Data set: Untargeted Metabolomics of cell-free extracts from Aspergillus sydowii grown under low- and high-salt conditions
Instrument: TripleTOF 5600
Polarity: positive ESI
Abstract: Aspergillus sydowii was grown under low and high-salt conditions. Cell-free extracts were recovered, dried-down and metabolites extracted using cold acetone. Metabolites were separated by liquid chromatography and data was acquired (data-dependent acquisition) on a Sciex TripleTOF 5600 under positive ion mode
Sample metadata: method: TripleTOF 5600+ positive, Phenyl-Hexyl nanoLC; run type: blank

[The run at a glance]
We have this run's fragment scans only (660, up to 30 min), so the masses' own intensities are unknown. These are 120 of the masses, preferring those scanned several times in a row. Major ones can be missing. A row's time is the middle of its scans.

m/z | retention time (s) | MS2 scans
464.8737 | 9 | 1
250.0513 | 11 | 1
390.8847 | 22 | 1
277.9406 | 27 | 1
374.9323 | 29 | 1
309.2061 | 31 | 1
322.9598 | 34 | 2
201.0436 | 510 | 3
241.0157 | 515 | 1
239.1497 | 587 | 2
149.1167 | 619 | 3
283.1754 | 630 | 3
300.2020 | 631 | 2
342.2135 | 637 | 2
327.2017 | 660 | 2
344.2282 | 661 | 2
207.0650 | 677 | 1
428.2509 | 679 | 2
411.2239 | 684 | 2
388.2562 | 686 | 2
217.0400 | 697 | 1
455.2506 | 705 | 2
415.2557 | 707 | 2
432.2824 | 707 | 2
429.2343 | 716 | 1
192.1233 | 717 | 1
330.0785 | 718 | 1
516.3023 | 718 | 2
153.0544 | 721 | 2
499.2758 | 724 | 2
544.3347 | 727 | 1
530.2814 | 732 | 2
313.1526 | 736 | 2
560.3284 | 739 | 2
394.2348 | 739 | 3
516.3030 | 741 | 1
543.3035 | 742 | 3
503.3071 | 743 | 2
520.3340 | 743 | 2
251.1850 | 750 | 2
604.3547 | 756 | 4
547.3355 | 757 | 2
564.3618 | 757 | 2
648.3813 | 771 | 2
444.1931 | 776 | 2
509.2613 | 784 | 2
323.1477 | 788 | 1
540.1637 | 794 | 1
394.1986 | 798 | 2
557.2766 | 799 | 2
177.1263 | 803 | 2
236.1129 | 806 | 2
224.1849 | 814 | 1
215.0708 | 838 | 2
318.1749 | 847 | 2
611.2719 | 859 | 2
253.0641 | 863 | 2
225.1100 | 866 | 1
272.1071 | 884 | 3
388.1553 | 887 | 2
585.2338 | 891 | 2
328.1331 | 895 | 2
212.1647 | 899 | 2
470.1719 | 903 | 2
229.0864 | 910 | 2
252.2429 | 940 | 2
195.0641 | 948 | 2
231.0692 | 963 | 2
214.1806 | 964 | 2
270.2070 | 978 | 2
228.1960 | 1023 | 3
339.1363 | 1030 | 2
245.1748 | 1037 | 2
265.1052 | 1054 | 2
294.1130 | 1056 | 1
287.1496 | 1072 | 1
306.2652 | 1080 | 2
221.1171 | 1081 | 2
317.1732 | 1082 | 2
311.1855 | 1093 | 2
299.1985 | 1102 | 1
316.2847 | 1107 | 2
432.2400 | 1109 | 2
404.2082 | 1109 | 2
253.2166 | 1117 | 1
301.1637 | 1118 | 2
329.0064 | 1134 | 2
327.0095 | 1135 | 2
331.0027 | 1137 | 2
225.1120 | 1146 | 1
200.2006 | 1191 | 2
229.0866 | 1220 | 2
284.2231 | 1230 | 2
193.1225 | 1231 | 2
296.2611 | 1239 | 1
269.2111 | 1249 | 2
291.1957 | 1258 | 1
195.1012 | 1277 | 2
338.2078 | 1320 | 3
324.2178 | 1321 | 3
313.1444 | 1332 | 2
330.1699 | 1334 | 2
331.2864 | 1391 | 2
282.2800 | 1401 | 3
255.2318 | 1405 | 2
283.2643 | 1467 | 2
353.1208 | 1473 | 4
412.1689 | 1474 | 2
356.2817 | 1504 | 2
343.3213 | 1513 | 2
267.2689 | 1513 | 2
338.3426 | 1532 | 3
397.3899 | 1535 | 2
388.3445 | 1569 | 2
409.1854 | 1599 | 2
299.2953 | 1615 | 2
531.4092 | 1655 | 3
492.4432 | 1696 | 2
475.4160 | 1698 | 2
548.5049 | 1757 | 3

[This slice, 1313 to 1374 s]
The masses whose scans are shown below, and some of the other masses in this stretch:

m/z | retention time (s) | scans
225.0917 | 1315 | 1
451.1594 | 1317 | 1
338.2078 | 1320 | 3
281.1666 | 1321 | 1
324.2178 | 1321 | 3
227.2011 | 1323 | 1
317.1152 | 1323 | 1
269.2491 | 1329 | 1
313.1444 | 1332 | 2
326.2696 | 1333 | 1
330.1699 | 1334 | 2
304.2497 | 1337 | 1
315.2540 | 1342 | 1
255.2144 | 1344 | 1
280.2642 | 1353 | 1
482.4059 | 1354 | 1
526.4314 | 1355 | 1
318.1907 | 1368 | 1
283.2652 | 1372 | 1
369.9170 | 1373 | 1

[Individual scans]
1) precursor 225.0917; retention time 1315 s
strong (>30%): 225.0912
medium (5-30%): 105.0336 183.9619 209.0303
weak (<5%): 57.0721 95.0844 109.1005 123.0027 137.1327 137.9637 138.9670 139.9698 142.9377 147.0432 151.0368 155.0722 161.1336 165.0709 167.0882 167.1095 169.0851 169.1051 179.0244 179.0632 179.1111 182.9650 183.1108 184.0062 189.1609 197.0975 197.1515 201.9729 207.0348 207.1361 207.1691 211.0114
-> Ion formula probably C15H13O2+. This spectrum alone may not be enough to confirm it.

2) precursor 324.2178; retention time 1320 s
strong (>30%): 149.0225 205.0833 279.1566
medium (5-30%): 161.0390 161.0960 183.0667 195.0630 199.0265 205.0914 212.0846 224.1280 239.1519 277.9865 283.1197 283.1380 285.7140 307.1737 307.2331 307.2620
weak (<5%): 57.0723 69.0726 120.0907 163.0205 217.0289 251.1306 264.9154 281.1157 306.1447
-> Ion formula probably C18H30NO4+.

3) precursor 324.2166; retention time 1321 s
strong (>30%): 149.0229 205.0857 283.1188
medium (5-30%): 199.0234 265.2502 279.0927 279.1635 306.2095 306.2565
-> Composition C18H30NO4+; not identified further. This scan alone may not settle the call.

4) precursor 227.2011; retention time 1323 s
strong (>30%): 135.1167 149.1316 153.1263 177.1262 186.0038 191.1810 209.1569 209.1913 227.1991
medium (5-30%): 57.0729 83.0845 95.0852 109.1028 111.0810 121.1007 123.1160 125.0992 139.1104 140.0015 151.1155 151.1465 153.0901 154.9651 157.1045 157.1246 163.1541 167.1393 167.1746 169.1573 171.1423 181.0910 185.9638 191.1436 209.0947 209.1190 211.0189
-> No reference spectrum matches. No confident formula. Losses from the precursor: H2O to 209.1913, 2 H2O to 191.1810. By mass alone: 109.1028 C8H13+, 83.0845 C6H11+.

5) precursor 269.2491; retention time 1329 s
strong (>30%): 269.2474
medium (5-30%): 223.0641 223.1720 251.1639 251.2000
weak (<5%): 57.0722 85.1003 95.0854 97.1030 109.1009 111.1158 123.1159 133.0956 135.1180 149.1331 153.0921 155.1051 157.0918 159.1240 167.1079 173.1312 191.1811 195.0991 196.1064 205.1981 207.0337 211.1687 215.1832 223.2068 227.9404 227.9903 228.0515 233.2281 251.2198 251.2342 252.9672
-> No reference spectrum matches. No confident formula. Losses from the precursor: 2 H2O to 233.2281, C2H6O to 223.2068. By mass alone: 97.1030 C7H13+.

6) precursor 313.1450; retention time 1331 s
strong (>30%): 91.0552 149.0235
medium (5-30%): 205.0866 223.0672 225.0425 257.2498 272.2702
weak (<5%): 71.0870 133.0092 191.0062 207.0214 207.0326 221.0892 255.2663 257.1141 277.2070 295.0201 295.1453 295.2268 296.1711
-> Likely Benzyl butyl phthalate, CCCCOC(=O)c1ccccc1C(=O)OCc1ccccc1 or a close isomer (C19H20O4, [M+H]+). This scan alone may not settle the call. (p = 0.84).
Annotated peaks: m/z 91.0552 C7H7+; m/z 149.0235 C8H5O3+ (C11H16O lost); m/z 205.0866 C12H13O3+ (C7H8O lost)

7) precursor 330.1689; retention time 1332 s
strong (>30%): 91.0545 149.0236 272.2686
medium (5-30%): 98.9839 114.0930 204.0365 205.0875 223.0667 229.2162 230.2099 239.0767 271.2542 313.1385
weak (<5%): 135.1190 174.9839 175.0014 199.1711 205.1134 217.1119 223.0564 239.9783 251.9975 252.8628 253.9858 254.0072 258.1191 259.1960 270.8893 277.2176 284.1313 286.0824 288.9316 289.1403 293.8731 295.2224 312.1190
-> Appears at about the same time as scan 6, and together they fit one molecule, C19H20O4, as [M+H]+ there and [M+NH4]+ here. Going by this scan only: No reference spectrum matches. No confident formula. By mass alone: 114.0930 C6H12NO+, 91.0545 C7H7+.

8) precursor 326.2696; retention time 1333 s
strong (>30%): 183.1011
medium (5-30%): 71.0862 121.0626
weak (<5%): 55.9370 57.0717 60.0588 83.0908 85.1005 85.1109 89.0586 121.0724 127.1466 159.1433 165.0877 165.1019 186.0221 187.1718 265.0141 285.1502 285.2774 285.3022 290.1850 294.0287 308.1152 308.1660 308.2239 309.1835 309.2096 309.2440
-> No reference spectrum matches. Candidate ion formulas, none certain: C19H36NO3+ 0.50. Assuming C19H36NO3+: fragments: 183.1011 C10H15O3+, 71.0862 C5H11+.

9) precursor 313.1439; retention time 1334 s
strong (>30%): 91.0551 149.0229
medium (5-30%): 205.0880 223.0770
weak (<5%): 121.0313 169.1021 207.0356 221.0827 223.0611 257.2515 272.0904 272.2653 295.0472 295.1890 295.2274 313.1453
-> Composition C19H21O4+; not identified further. (p = 1.00). Likely class: Benzene and substituted derivatives.
Annotated peaks: m/z 91.0551 C7H7+; m/z 149.0229 C8H5O3+ (C11H16O lost); m/z 205.0880 C12H13O3+ (C7H8O lost); m/z 223.0770 C15H11O2+ (C4H10O2 lost); m/z 313.1453 precursor

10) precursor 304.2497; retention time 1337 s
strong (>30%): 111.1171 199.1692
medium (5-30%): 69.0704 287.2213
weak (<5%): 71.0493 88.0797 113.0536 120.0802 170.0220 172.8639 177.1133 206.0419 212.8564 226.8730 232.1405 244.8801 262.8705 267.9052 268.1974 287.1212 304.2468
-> Likely 2,2,4-Trimethyl-1,3-pentadienol diisobutyrate, CC(C)C(=O)OCC(C)(C)C(OC(=O)C(C)C)C(C)C (C16H30O4, [M+NH4]+). (p = 0.87). Likely class: Carboxylic acids and derivatives.
Annotated peaks: m/z 69.0704 C5H9+; m/z 111.1171 C8H15+ (C8H19NO4 lost); m/z 199.1692 C12H23O2+ (C4H11NO2 lost); m/z 287.2213 C16H31O4+ (NH3 lost); m/z 304.2468 precursor
Structure candidates for C16H30O4 [M+NH4]+, most likely first: 2,2,4-Trimethyl-1,3-pentadienol diisobutyrate, CC(C)C(=O)OCC(C)(C)C(OC(=O)C(C)C)C(C)C 87%; something else 13%

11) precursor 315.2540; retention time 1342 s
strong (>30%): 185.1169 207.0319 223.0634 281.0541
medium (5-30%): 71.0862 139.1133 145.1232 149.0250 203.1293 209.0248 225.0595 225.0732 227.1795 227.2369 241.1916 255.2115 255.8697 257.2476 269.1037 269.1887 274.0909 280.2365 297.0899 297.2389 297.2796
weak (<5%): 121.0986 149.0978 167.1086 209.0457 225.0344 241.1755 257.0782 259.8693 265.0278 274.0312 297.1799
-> Likely formula C18H34O4 ([M+H]+, ion C18H35O4+).

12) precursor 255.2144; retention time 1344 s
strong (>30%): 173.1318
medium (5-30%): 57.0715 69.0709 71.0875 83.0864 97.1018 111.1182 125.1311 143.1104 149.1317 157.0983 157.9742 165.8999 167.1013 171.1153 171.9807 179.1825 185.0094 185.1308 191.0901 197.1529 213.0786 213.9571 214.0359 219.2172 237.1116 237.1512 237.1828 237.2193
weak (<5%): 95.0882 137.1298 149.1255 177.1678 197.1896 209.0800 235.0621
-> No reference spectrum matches. No confident formula. By mass alone: 111.1182 C8H15+, 97.1018 C7H13+, 83.0864 C6H11+, 69.0709 C5H9+, 57.0715 C4H9+.

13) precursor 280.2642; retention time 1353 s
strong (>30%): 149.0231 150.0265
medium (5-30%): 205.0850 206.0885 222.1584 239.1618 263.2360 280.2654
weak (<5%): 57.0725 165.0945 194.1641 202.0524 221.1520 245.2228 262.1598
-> Ion formula probably C18H34NO+. This spectrum alone may not be enough to confirm it. Some main peaks are unassigned, so the spectrum may be mixed.

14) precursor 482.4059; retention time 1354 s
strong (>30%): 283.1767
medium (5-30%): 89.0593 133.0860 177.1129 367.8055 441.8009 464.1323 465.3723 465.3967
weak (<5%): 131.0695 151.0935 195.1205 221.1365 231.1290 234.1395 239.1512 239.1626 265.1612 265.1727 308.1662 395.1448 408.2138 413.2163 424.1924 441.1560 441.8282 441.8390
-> Likely formula C25H52O7 ([M+NH4]+, ion C25H56NO7+). (p = 0.92).
Annotated peaks: m/z 283.1767 C12H27O7+ (C13H29N lost)
Structure candidates for C25H52O7 [M+NH4]+, most likely first: CCCCCCCCCCCCCOCCOCCOCCOCCOCCOCCO 25%; CCCCCCCCCCCC(C)OCCOCCOCCOCCOCCOCCO (in silico) 9%; something else 66%

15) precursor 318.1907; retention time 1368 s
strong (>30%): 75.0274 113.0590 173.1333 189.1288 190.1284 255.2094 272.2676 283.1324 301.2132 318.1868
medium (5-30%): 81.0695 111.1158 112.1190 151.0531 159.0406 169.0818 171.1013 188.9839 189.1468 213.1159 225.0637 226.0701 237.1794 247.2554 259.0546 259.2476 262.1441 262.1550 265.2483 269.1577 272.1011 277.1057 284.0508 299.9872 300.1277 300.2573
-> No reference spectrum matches. No confident formula. By mass alone: 173.1333 C13H17+.

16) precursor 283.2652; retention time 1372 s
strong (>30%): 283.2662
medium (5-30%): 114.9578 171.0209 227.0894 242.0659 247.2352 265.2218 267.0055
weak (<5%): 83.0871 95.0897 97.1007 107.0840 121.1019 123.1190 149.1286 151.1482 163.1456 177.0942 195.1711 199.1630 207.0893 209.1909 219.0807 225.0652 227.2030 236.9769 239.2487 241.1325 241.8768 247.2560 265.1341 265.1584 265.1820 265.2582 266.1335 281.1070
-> Ion formula probably C18H35O2+.

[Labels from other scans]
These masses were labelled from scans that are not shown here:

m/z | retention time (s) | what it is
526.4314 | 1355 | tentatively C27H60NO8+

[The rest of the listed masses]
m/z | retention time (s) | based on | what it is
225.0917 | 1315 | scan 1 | tentatively C15H13O2+
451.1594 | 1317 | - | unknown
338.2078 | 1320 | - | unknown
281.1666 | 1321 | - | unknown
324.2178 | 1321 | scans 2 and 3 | tentatively C18H30NO4+
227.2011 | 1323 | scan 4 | unknown
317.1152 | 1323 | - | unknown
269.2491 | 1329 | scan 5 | unknown
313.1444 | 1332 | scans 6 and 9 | likely Benzyl butyl phthalate or an isomer, C19H20O4 [M+H]+, usually a lab contaminant
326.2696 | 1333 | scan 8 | unknown
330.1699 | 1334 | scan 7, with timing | probably [M+NH4]+ of the molecule that gives 313.1444 (likely Benzyl butyl phthalate or an isomer), usually a lab contaminant
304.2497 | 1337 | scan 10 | likely 2,2,4-Trimethyl-1,3-pentadienol diisobutyrate, C16H30O4 [M+NH4]+, usually a lab contaminant
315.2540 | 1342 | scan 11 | probably C18H34O4 [M+H]+
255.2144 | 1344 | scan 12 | unknown
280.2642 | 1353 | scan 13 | tentatively C18H34NO+ (the spectrum may be mixed)
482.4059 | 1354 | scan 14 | probably C25H52O7 [M+NH4]+
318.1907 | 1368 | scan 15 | unknown
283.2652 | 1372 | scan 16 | tentatively C18H35O2+
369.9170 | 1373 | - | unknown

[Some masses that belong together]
- At 1332 s, 2 masses probably come from one molecule, likely Benzyl butyl phthalate or an isomer (C19H20O4), usually a lab contaminant: 313.1444 [M+H]+ and 330.1699 [M+NH4]+.